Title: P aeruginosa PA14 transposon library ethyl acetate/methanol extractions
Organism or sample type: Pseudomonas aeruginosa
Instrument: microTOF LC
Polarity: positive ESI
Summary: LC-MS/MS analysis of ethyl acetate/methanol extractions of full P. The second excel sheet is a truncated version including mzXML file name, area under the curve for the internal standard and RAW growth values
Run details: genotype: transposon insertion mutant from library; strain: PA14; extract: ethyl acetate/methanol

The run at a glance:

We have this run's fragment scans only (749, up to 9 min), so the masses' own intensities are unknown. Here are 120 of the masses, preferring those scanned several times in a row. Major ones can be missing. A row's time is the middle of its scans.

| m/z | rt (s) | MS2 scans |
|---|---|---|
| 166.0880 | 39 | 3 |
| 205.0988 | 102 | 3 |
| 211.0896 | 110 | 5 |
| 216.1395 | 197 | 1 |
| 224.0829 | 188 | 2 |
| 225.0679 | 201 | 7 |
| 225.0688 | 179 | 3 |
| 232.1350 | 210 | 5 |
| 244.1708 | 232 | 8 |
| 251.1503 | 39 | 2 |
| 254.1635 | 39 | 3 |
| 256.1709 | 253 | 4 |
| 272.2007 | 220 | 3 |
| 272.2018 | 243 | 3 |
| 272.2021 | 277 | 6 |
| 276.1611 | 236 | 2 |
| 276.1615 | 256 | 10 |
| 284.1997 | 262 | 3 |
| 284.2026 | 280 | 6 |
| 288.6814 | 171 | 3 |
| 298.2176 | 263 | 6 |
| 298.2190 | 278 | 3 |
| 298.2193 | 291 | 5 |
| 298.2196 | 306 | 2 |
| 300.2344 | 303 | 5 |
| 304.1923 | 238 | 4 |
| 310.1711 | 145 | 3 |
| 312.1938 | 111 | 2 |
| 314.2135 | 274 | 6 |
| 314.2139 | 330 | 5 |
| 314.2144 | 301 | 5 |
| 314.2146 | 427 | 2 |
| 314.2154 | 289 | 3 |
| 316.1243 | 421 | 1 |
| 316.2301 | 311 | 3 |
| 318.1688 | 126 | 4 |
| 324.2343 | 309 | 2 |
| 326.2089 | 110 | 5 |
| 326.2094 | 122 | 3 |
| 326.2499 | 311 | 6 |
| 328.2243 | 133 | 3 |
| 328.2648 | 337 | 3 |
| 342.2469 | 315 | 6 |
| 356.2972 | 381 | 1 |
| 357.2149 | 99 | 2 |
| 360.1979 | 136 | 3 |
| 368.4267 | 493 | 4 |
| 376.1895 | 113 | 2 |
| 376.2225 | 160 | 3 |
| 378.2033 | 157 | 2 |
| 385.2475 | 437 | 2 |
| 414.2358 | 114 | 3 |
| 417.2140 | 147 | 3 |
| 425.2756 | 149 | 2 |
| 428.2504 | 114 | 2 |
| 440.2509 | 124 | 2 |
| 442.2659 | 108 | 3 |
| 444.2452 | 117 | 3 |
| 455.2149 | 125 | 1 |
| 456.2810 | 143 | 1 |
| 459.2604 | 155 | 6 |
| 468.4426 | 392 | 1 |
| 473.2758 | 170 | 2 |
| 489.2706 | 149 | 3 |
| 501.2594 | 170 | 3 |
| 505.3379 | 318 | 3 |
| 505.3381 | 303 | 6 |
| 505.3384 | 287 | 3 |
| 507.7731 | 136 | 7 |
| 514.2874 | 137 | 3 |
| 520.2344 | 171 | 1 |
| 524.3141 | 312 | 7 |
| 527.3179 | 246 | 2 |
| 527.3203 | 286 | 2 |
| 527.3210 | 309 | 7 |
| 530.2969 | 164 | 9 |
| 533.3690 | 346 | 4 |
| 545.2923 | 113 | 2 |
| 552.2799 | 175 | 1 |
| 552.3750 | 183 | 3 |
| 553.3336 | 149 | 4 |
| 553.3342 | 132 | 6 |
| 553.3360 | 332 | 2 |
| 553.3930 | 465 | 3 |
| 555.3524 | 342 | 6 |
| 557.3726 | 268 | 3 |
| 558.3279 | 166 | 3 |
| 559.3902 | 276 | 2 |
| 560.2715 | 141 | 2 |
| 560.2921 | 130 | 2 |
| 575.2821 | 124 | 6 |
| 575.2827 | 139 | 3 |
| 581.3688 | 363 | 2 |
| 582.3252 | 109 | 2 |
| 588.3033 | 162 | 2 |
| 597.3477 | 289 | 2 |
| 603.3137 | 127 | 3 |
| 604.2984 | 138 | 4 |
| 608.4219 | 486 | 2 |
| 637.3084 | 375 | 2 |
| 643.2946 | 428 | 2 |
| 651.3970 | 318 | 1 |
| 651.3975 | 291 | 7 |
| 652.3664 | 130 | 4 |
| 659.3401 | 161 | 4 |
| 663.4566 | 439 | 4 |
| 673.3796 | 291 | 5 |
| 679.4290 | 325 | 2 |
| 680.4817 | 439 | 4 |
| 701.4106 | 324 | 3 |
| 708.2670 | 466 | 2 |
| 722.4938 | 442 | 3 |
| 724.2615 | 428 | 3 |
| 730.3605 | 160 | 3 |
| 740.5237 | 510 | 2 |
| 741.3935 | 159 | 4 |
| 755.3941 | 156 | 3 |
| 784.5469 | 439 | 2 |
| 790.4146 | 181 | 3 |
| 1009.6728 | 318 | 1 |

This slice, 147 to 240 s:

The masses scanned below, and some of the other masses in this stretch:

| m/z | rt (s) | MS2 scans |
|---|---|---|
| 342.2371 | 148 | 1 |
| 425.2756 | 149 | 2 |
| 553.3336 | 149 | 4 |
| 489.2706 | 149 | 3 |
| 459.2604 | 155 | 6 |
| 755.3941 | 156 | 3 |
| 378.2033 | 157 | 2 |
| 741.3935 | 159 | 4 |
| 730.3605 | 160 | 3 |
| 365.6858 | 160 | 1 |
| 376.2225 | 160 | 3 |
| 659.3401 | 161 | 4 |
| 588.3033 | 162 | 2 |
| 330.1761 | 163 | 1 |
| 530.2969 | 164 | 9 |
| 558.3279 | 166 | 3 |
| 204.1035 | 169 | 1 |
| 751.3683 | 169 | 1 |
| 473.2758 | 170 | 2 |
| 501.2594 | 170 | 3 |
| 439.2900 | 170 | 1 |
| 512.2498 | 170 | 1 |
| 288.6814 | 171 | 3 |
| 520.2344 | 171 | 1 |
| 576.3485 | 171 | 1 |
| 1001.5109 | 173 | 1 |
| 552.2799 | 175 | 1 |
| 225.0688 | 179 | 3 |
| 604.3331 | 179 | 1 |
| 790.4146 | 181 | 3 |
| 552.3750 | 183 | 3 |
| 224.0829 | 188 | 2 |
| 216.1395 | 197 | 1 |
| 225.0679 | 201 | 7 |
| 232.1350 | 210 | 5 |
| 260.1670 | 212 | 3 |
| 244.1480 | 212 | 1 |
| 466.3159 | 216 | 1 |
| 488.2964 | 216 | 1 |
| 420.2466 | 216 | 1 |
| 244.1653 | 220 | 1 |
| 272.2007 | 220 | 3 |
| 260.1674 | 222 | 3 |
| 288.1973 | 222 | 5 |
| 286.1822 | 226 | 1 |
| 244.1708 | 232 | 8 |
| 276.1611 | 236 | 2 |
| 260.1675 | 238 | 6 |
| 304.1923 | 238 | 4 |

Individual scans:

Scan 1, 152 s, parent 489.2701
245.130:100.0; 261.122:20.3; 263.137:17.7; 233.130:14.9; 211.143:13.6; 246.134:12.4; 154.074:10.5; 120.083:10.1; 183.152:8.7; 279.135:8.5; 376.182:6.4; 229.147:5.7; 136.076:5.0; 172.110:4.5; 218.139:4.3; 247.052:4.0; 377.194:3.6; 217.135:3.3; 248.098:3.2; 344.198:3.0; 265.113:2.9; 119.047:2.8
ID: Likely formula C25H36N4O6 ([M+H]+, ion C25H37N4O6+). A better scan would help confirm this. (p = 0.75).
Peaks:
229.147 C13H17N4+
218.139 C10H20NO4+
211.143 C11H19N2O2+
136.076 C8H10NO+
Structure candidates for C25H36N4O6 [M+H]+, most likely first:
CC(C)CC(N)C(=O)N1CCCC1C(=O)NC(Cc1ccc(O)cc1)C(=O)N1CCCC1C(=O)O 24%
CCC(C)C(N)C(=O)N1CCCC1C(=O)NC(Cc1ccc(O)cc1)C(=O)N1CCCC1C(=O)O (in silico) 4%
something else 72%

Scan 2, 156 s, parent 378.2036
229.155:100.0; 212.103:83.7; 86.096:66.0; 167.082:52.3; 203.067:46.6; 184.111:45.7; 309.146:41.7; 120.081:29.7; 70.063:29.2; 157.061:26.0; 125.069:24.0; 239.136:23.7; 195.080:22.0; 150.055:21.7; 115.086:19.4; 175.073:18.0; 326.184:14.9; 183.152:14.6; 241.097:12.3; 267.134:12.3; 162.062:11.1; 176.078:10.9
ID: Probably not a sample metabolite as such: magnesium adduct ion, MgC18H30N2O5+. (p = 0.60)

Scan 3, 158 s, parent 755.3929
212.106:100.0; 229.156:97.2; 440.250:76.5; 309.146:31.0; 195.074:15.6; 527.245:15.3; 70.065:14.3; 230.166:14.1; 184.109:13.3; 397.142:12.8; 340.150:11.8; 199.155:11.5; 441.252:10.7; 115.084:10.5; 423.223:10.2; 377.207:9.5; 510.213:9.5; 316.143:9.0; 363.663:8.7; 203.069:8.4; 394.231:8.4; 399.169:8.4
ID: Likely formula C33H54N8O12 ([M+H]+, ion C33H55N8O12+). A better scan would help confirm this. (p = 0.83).
Peaks:
230.166 C14H20N3+
212.106 C14H14NO+
199.155 C9H19N4O+
184.109 C8H14N3O2+
70.065 C4H8N+

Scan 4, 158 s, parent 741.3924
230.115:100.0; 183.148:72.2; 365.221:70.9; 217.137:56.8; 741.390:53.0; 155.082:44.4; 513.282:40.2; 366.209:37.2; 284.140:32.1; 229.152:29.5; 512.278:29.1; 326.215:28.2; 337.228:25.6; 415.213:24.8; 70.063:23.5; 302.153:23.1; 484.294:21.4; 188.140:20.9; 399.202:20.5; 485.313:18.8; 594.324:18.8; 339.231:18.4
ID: Likely formula C36H52N8O9 ([M+H]+, ion C36H53N8O9+). (p = 0.75).
Peaks:
741.390 C36H53N8O9+ (precursor)
284.140 C16H18N3O2+
188.140 C8H18N3O2+
155.082 C7H11N2O2+
70.063 C4H8N+
Structure candidates for C36H52N8O9 [M+H]+, most likely first:
CCC(C)C(NC(=O)C1CCCN1C(=O)CNC(=O)C1CCCN1C(=O)C(N)Cc1ccccc1)C(=O)N1CCCC1C(=O)NC(CC(N)=O)C(=O)O 38%
something else 62%

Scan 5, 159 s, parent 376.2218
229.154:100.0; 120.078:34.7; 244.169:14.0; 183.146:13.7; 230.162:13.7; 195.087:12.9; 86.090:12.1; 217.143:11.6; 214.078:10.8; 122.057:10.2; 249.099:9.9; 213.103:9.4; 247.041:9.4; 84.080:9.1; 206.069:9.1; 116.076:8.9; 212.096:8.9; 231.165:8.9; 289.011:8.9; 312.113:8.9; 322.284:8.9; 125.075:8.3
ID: Ion formula probably C20H30N3O4+. (p = 0.58).
Peaks:
244.169 C16H22NO+ loss of C4H8N2O3
229.154 C11H21N2O3+ loss of C9H9NO
217.143 C11H21O4+ loss of C9H9N3
213.103 C13H13N2O+ loss of C7H17NO3
84.080 C5H10N+
Structure candidates for C20H29N3O4 [M+H]+, most likely first:
Phe-Pro-Ile, CCC(C)C(NC(=O)C1CCCN1C(=O)C(N)Cc1ccccc1)C(=O)O 31%
CC(C)C(NC(=O)C1CCN(C(=O)C(N)Cc2ccccc2)CC1)C(=O)O 16%
something else 53%

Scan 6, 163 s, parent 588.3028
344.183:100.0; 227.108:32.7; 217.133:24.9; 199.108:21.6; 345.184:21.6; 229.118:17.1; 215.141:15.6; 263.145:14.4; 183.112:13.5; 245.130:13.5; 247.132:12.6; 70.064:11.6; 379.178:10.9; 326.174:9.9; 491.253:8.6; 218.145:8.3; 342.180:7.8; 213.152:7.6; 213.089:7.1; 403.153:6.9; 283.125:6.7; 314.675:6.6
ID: Ion formula probably C29H42N5O8+. (p = 0.58).
Peaks:
491.253 C24H35N4O7+ loss of C5H7NO
403.153 C20H23N2O7+ loss of C9H19N3O
263.145 C19H19O+
229.118 C10H17N2O4+
227.108 C15H15O2+
217.133 C13H17N2O+
199.108 C9H15N2O3+
183.112 C9H15N2O2+
70.064 C4H8N+
Structure candidates for C29H41N5O8 [M+H]+, most likely first:
CC(C)C(NC(=O)C(CCC(=O)O)NC(=O)C1CCCN1C(=O)C1CCCN1C(=O)C(N)Cc1ccccc1)C(=O)O (in silico) 12%
something else 88%

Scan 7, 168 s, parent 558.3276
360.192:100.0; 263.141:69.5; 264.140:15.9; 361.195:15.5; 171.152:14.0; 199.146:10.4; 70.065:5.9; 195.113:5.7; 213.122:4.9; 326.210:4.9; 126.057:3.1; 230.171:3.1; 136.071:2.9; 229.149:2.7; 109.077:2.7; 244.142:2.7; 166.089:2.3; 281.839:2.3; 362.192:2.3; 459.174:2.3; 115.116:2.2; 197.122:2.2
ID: [M+H]+ of C29H43N5O6; probably CC(C)C(N)C(=O)NC(C(=O)N1CCCC1C(=O)N1CCCC1C(=O)NC(Cc1ccccc1)C(=O)O)C(C)C or a near isomer. (p = 0.76). Likely class: Polypeptides.
Peaks:
360.192 C19H26N3O4+ loss of C10H18N2O2
264.140 C18H18NO+
195.113 C10H15N2O2+
70.065 C4H8N+

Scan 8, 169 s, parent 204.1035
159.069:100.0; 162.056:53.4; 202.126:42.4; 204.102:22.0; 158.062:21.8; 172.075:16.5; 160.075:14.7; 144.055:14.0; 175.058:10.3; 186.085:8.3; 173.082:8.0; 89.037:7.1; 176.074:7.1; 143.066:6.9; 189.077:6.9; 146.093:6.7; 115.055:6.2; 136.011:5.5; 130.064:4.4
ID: Ion formula probably C12H14NO2+. A better scan would help confirm this. (p = 0.73).
Peaks:
204.102 C12H14NO2+ (precursor)
172.075 C11H10NO+ loss of CH4O
162.056 C9H8NO2+ loss of C3H6
158.062 C10H8NO+ loss of C2H6O
130.064 C9H8N+ loss of C3H6O2
115.055 C9H7+ loss of C3H7NO2
89.037 C7H5+ loss of C5H9NO2
Structure candidates for C12H13NO2 [M+H]+, most likely first:
1-hydroxy-2-propylquinolin-4-one, CCCc1cc(=O)c2ccccc2n1O 32%
something else 68%

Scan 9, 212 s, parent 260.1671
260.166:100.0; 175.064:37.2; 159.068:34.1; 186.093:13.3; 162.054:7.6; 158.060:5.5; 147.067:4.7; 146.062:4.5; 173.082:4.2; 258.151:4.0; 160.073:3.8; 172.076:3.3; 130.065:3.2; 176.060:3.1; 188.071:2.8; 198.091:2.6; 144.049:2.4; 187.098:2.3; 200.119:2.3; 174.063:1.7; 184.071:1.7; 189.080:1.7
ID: Probably not a sample metabolite as such: calcium adduct ion, CaC15H26N+. (p = 0.70)

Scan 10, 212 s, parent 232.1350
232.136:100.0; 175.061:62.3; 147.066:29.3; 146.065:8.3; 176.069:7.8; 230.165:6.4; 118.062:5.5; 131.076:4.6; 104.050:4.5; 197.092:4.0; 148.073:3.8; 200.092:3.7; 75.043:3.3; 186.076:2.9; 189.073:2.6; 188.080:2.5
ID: Likely formula C14H17NO2 ([M+H]+, ion C14H18NO2+). A better scan would help confirm this. (p = 0.82).
Peaks:
232.136 C14H18NO2+ (precursor)
176.069 C10H10NO2+ loss of C4H8
104.050 C7H6N+ loss of C7H12O2
75.043 C3H7O2+ loss of C11H11N

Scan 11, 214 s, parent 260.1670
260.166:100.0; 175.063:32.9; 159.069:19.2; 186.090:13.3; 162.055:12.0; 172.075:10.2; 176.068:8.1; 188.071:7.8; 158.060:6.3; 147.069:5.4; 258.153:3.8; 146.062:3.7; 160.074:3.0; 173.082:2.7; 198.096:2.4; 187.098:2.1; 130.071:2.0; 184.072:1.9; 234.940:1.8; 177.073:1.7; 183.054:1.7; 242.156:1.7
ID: Probably not a sample metabolite as such: calcium adduct ion, CaC15H26N+. (p = 0.70)

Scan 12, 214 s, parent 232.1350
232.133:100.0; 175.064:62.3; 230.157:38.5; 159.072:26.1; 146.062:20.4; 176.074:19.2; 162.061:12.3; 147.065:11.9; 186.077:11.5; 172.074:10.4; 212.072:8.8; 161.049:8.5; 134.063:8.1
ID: Likely formula C14H17NO2 ([M+H]+, ion C14H18NO2+).

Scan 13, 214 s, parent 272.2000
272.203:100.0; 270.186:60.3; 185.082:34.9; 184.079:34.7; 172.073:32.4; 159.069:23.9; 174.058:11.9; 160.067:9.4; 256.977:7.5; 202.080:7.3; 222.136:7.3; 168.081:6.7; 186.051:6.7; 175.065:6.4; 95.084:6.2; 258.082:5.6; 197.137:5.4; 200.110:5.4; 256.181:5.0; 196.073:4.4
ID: Likely formula C18H25NO ([M+H]+, ion C18H26NO+).

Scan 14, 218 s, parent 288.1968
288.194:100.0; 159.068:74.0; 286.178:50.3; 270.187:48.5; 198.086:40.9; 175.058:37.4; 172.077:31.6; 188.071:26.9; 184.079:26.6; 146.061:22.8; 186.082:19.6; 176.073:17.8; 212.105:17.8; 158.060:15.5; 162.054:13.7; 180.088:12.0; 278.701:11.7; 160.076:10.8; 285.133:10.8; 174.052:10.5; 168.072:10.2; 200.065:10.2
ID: Composition C18H26NO2+; not identified further.

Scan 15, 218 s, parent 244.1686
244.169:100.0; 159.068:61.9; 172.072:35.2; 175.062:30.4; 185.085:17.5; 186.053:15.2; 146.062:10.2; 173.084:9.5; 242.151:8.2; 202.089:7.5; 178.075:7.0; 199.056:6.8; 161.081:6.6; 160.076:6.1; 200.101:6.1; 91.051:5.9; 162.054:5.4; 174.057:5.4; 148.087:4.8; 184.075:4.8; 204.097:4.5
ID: C16H21NO, seen as [M+H]+; assigned to HHQ, CCCCCCCc1cc(=O)c2ccccc2[nH]1.

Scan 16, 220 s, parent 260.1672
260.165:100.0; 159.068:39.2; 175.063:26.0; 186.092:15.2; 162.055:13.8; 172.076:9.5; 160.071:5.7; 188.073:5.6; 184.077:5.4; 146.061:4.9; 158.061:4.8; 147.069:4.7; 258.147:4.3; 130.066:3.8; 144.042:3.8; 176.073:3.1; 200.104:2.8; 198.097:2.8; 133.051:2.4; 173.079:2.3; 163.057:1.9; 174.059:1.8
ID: Probably not a sample metabolite as such: calcium adduct ion, CaC15H26N+. (p = 0.70)

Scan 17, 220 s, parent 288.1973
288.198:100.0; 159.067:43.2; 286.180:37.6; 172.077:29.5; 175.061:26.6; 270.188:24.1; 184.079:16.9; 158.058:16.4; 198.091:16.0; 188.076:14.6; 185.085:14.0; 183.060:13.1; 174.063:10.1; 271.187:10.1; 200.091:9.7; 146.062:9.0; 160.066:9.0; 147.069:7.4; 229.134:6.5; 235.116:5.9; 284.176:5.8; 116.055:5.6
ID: Composition C18H26NO2+; not identified further.

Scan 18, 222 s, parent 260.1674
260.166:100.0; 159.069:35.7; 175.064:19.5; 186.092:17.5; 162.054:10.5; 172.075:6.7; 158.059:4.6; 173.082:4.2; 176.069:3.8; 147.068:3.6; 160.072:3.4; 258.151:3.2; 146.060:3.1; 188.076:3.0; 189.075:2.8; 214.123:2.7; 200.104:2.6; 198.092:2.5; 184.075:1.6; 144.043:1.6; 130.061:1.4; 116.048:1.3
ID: Probably not a sample metabolite as such: calcium adduct ion, CaC15H26N+. (p = 0.70)

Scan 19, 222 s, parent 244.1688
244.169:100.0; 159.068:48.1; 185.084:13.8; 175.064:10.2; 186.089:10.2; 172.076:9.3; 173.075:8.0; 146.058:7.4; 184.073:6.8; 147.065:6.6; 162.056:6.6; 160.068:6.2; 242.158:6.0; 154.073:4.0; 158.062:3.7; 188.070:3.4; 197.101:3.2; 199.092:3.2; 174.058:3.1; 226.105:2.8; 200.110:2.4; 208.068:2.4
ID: Ion formula probably C16H22NO+. A better scan would help confirm this.

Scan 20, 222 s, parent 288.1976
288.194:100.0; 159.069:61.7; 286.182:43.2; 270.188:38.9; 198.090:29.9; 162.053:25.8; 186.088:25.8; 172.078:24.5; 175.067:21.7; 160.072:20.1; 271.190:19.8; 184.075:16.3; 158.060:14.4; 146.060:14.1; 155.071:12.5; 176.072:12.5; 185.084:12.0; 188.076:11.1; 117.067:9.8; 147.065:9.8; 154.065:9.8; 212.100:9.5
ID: Composition C18H26NO2+; not identified further.

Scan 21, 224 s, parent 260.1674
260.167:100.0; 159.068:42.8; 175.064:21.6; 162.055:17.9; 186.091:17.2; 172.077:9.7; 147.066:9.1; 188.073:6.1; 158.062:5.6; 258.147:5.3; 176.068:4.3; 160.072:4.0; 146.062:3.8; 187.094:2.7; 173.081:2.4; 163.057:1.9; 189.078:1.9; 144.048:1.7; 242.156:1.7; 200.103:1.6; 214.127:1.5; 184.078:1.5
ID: Probably not a sample metabolite as such: calcium adduct ion, CaC15H26N+. (p = 0.70)

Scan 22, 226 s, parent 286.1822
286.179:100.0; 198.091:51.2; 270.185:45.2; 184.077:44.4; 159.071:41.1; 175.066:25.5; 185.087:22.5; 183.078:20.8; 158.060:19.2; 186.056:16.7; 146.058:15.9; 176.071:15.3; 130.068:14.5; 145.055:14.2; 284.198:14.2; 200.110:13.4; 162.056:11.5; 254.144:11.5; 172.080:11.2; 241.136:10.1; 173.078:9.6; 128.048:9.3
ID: Likely formula C18H23NO2 ([M+H]+, ion C18H24NO2+).

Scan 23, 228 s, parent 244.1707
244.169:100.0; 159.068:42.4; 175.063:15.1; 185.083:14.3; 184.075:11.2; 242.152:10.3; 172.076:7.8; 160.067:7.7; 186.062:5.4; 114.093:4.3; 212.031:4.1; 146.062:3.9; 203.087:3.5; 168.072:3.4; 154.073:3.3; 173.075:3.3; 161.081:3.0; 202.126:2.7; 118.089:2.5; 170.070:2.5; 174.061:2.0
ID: C16H21NO, seen as [M+H]+; assigned to HHQ, CCCCCCCc1cc(=O)c2ccccc2[nH]1.

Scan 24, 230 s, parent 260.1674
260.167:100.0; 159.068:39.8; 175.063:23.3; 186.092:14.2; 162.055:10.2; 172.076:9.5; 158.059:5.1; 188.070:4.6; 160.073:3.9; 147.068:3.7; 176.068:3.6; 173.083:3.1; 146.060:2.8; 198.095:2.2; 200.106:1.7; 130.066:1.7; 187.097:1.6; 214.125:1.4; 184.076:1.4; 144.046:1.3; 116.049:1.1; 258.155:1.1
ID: Probably not a sample metabolite as such: calcium adduct ion, CaC15H26N+. (p = 0.70)

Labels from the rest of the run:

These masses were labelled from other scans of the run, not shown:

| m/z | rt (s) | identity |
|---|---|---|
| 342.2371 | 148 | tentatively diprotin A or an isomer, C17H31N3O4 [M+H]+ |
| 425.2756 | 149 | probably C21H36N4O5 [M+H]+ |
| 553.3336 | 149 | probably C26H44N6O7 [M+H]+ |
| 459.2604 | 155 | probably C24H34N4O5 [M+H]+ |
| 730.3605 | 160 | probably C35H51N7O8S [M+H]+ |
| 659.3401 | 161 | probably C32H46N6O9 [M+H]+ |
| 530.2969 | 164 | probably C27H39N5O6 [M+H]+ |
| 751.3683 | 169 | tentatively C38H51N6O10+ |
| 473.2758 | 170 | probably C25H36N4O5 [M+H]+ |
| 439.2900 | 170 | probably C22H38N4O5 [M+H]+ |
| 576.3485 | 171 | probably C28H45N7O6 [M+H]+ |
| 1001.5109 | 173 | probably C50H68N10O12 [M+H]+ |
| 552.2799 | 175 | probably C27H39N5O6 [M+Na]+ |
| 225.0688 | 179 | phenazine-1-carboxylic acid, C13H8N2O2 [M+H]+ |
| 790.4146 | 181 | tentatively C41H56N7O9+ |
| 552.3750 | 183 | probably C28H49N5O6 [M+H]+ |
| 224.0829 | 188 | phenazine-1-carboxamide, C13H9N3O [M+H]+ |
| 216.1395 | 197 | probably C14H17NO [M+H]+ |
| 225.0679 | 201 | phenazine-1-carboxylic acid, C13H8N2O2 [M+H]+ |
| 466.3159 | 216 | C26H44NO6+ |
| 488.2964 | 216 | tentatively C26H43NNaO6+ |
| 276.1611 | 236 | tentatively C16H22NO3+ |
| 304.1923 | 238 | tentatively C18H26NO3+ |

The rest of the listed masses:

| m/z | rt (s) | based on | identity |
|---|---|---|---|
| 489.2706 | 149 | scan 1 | probably C25H36N4O6 [M+H]+ |
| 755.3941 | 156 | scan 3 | probably C33H54N8O12 [M+H]+ |
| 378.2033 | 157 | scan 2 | probably a magnesium adduct ion |
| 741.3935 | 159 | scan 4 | probably C36H52N8O9 [M+H]+ |
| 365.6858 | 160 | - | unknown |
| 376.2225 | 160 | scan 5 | tentatively C20H30N3O4+ |
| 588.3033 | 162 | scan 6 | tentatively C29H42N5O8+ |
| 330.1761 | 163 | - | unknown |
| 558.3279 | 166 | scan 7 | likely CC(C)C(N)C(=O)NC(C(=O)N1CCCC1C(=O)N1CCCC1C(=O)NC(Cc1ccccc1)C(=O)O)C(C)C or an isomer, C29H43N5O6 [M+H]+ |
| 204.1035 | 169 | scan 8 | tentatively C12H14NO2+ |
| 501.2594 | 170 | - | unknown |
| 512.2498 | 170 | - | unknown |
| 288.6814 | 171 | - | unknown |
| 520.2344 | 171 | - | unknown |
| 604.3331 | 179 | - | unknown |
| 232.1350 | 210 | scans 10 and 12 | probably C14H17NO2 [M+H]+ |
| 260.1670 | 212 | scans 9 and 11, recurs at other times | probably a calcium adduct ion (perhaps background, or a peak's tail) |
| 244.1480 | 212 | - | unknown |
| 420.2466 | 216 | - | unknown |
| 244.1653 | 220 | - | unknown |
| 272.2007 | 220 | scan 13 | probably C18H25NO [M+H]+ |
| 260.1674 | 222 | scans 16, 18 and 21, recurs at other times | probably a calcium adduct ion (perhaps background, or a peak's tail) |
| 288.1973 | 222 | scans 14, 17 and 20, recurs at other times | probably C18H26NO2+ (perhaps background, or a peak's tail) |
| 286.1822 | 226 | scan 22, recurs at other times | probably C18H23NO2 [M+H]+ (perhaps background, or a peak's tail) |
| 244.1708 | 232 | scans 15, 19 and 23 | likely HHQ, C16H21NO [M+H]+ |
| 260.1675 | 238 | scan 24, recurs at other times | probably a calcium adduct ion (perhaps background, or a peak's tail) |